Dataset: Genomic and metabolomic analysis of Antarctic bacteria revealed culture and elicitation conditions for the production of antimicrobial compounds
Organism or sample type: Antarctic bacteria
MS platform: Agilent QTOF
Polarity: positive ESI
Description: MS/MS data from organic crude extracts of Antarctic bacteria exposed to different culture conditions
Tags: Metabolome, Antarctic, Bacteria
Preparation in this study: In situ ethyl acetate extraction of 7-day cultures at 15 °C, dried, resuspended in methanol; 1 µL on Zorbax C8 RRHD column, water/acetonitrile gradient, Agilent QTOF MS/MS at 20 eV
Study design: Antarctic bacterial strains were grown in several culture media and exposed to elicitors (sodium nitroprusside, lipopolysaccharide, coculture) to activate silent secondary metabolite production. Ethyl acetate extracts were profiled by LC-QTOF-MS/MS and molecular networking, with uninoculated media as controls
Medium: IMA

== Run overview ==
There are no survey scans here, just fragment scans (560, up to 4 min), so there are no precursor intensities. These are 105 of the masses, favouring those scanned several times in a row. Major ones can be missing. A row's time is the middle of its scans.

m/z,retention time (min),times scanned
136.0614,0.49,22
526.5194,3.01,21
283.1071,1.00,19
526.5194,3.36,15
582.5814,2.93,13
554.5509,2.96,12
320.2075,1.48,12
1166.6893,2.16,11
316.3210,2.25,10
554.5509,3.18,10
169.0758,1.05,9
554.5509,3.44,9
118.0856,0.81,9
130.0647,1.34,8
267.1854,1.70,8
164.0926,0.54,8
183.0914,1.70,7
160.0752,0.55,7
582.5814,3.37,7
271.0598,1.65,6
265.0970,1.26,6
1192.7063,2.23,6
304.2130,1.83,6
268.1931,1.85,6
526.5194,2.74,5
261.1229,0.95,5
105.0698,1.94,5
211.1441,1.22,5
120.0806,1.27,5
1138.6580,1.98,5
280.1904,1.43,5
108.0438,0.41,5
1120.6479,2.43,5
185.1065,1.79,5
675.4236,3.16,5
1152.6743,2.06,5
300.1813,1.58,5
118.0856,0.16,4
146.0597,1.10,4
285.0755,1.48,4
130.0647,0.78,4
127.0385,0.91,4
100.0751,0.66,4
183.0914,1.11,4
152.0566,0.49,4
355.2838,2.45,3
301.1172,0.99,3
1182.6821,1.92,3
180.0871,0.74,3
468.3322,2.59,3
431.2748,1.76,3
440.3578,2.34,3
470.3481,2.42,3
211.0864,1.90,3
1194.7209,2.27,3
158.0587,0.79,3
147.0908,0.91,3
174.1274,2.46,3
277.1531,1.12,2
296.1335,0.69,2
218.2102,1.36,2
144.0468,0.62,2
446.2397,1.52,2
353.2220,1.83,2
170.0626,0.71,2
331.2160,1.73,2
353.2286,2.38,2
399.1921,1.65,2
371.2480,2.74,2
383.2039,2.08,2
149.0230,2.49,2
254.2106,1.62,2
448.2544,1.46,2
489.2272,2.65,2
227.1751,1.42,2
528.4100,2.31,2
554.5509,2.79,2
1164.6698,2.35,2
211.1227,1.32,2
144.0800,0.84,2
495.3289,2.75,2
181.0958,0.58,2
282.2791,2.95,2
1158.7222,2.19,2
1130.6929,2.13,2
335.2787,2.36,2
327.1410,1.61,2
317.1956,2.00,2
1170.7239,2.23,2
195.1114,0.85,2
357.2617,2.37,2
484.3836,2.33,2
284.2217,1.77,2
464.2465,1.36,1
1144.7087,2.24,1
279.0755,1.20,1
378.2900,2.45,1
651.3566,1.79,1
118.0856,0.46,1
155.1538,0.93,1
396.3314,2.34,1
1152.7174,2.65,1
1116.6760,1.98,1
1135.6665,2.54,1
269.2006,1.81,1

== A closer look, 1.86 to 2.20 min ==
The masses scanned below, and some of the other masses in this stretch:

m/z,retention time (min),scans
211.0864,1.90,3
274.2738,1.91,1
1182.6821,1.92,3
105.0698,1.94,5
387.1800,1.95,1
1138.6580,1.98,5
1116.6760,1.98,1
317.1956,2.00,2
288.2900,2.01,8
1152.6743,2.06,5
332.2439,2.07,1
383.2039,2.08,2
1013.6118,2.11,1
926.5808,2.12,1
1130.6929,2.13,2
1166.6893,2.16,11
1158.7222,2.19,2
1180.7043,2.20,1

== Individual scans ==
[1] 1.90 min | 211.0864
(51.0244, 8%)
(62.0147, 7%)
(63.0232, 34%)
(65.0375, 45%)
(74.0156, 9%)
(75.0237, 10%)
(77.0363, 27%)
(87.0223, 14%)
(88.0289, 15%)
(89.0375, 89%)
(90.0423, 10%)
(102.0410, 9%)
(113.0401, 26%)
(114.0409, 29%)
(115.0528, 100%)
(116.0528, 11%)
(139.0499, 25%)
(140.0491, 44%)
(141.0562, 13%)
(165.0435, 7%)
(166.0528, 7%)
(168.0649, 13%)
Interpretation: Ion C13H11N2O+, likely [M+H]+ of C13H10N2O; structure open.
Fragment ions:
51.0244 = C4H3+
63.0232 = C5H3+
65.0375 = C5H5+
89.0375 = C7H5+
115.0528 = C9H7+
140.0491 = C10H6N+

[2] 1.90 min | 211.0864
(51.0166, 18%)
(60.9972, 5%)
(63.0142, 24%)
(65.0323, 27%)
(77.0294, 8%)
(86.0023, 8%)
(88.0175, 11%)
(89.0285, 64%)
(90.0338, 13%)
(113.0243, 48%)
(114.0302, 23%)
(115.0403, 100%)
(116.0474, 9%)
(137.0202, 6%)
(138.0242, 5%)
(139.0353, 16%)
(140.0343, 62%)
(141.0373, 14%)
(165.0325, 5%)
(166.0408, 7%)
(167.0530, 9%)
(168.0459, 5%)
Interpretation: Best ion formula, uncertain: C13H11N2O+. A better scan would help confirm this. Much of the strong signal is not assigned to this ion.

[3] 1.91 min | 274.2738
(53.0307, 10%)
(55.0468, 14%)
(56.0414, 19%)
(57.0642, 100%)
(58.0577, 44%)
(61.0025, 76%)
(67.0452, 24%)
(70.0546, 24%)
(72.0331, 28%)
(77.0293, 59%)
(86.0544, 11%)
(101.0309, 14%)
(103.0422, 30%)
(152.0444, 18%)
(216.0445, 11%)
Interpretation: Best ion formula, uncertain: C16H36NO2+. A better scan would help confirm this. Much of the strong signal is not assigned to this ion.

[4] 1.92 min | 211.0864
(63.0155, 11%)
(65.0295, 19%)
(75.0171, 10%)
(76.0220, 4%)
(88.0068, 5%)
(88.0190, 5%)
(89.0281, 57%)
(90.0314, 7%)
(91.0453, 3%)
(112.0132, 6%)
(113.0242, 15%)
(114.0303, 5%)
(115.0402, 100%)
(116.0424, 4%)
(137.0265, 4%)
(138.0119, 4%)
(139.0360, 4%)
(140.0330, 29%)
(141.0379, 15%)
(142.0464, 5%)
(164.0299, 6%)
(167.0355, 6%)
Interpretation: Best ion formula, uncertain: C13H11N2O+. A better scan would help confirm this. Much of the strong signal is not assigned to this ion.

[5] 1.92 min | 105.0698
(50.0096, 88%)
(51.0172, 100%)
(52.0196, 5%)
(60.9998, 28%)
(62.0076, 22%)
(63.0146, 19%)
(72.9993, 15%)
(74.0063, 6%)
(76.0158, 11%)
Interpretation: Composition C8H9+; not identified further. Much of the strong signal is not assigned to this ion.

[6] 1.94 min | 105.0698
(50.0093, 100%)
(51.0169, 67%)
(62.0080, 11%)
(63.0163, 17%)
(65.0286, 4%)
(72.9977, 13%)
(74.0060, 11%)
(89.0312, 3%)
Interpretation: Composition C8H9+; not identified further. Much of the strong signal is not assigned to this ion.

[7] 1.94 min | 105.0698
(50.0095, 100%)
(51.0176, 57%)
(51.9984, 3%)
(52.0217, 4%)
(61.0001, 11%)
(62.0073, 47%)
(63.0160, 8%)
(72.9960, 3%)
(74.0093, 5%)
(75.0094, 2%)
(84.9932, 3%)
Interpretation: Composition C8H9+; not identified further. Much of the strong signal is not assigned to this ion.

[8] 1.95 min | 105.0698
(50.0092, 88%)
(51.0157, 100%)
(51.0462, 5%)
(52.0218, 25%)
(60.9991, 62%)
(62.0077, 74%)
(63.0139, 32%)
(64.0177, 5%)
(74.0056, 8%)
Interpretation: Composition C8H9+; not identified further. Much of the strong signal is not assigned to this ion.

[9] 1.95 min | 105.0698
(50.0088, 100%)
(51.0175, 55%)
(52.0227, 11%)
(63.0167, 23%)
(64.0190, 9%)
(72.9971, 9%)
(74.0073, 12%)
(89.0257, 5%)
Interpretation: Composition C8H9+; not identified further. Much of the strong signal is not assigned to this ion.

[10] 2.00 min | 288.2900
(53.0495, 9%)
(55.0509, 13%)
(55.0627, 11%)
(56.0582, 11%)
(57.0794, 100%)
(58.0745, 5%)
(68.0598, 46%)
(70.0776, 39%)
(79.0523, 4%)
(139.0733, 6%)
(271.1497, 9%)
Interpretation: Best ion formula, uncertain: C17H38NO2+. A better scan would help confirm this. Much of the strong signal is not assigned to this ion.

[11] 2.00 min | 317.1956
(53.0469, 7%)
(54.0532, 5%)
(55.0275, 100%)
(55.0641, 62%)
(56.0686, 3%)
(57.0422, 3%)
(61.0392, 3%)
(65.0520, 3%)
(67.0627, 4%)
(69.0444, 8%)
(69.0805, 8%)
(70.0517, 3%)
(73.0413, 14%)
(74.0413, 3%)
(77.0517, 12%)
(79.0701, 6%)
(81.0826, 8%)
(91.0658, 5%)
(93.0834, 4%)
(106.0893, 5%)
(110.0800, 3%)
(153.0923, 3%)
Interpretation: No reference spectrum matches. No confident formula. By mass alone: 69.0444 C3H5N2+, 55.0275 C2H3N2+.

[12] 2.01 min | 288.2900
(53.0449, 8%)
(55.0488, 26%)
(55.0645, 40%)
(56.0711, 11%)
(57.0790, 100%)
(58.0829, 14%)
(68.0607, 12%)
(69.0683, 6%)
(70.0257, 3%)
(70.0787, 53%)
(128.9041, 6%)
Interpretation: Best ion formula, uncertain: C17H38NO2+. A better scan would help confirm this. Much of the strong signal is not assigned to this ion.

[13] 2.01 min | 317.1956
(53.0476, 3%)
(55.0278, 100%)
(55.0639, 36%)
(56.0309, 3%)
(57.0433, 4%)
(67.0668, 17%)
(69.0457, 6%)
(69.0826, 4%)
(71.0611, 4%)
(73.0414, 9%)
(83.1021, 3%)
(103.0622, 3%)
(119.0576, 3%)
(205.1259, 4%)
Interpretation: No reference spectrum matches. No confident formula. By mass alone: 69.0457 C3H5N2+, 55.0278 C2H3N2+.

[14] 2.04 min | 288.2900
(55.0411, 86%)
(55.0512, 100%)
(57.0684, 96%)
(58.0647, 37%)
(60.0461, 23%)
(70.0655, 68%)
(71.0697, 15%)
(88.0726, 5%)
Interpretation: Best ion formula, uncertain: C17H38NO2+.
Fragment ions:
57.0684 = C4H9+
58.0647 = C3H8N+
70.0655 = C4H8N+
Structure candidates for C17H34O2 [M+NH4]+, most likely first:
Isopropyl myristate, CCCCCCCCCCCCCC(=O)OC(C)C: 14%
Ethyl pentadecanoate, CCCCCCCCCCCCCCC(=O)OCC: 5%
Nonyl octanoate, CCCCCCCCCOC(=O)CCCCCCC: 4%
none of these: 77%

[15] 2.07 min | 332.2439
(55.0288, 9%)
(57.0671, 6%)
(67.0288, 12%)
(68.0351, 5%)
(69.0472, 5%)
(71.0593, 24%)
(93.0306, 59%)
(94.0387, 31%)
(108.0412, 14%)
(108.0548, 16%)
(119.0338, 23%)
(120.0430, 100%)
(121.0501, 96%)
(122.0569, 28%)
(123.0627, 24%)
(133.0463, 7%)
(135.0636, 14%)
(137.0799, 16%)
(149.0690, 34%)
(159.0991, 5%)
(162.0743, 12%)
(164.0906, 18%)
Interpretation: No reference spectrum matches. No confident formula. By mass alone: 71.0593 C3H7N2+, 67.0288 C3H3N2+, 55.0288 C2H3N2+.

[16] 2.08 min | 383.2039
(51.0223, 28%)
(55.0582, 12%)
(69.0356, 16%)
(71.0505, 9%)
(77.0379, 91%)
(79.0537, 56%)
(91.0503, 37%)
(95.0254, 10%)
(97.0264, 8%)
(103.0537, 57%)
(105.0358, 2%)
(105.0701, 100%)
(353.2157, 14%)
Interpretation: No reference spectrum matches. Candidate ion formulas, none certain: C18H32NaO7+, score 0.19. By mass alone: 105.0701 C8H9+, 71.0505 C4H7O+.

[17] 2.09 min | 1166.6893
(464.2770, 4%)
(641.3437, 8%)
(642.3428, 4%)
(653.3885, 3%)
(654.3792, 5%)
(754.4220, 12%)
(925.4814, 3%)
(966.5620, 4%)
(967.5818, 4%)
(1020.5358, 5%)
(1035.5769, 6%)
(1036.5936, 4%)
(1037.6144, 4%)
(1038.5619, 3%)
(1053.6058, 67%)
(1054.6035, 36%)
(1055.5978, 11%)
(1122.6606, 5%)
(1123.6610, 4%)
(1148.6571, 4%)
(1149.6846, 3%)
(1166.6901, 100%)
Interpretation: Best ion formula, uncertain: C54H97N9NaO17+.

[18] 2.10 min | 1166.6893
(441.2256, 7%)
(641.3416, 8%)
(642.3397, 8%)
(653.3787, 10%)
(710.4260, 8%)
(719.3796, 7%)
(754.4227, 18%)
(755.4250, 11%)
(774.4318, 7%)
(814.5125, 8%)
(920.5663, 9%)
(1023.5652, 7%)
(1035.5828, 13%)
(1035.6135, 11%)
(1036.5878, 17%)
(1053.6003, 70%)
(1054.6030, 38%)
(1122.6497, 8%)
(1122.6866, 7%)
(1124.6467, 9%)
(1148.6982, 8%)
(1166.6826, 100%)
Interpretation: Best ion formula, uncertain: C54H97N9NaO17+. A better scan would help confirm this.
Fragment ions:
1124.6467 = C51H91N9NaO17+
1166.6826 = C54H97N9NaO17+ (precursor)

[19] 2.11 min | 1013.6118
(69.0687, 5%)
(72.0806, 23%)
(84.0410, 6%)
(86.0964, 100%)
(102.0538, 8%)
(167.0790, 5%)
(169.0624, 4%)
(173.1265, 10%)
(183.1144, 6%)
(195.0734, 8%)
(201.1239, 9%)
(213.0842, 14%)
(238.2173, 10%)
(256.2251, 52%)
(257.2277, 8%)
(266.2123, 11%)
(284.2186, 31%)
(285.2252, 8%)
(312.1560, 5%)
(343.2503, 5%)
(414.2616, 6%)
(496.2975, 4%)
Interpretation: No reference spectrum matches. No confident formula. By mass alone: 102.0538 C4H8NO2+, 86.0964 C5H12N+, 72.0806 C4H10N+. Commonly read as 86.0964 (leucine or isoleucine immonium), though other structures fit.

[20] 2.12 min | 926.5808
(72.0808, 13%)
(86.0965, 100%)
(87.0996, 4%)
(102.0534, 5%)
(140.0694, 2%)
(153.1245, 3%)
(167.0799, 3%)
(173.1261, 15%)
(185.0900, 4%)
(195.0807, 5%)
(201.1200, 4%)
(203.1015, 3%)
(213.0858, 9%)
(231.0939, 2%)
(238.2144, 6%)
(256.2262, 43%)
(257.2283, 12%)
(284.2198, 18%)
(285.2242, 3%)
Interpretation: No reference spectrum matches. No confident formula. By mass alone: 86.0965 C5H12N+, 72.0808 C4H10N+. Commonly read as 86.0965 (leucine or isoleucine immonium), though other structures fit.

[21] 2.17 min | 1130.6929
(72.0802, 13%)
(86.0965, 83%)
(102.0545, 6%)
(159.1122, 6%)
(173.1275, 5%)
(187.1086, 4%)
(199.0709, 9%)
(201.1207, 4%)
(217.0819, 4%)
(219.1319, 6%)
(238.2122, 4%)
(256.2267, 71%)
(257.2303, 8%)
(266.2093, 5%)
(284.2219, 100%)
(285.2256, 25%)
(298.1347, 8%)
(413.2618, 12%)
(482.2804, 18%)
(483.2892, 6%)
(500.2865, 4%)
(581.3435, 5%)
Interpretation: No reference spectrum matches. No confident formula. By mass alone: 102.0545 C4H8NO2+, 86.0965 C5H12N+, 72.0802 C4H10N+. Commonly read as 86.0965 (leucine or isoleucine immonium), though other structures fit.

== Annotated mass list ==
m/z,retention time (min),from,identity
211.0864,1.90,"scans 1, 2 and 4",probably C13H10N2O [M+H]+
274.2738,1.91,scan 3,tentatively C16H36NO2+ (the spectrum may be mixed)
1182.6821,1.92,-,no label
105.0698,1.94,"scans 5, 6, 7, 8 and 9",probably C8H9+ (the spectrum may be mixed)
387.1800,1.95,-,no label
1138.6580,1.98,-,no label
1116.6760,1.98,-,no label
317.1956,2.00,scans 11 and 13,no label
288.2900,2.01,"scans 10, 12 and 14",tentatively C17H38NO2+ (the spectrum may be mixed)
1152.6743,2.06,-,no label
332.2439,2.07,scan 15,no label
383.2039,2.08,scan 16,no label
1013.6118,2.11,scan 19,no label
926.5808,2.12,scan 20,no label
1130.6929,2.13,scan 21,no label
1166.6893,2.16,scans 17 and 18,tentatively C54H97N9NaO17+
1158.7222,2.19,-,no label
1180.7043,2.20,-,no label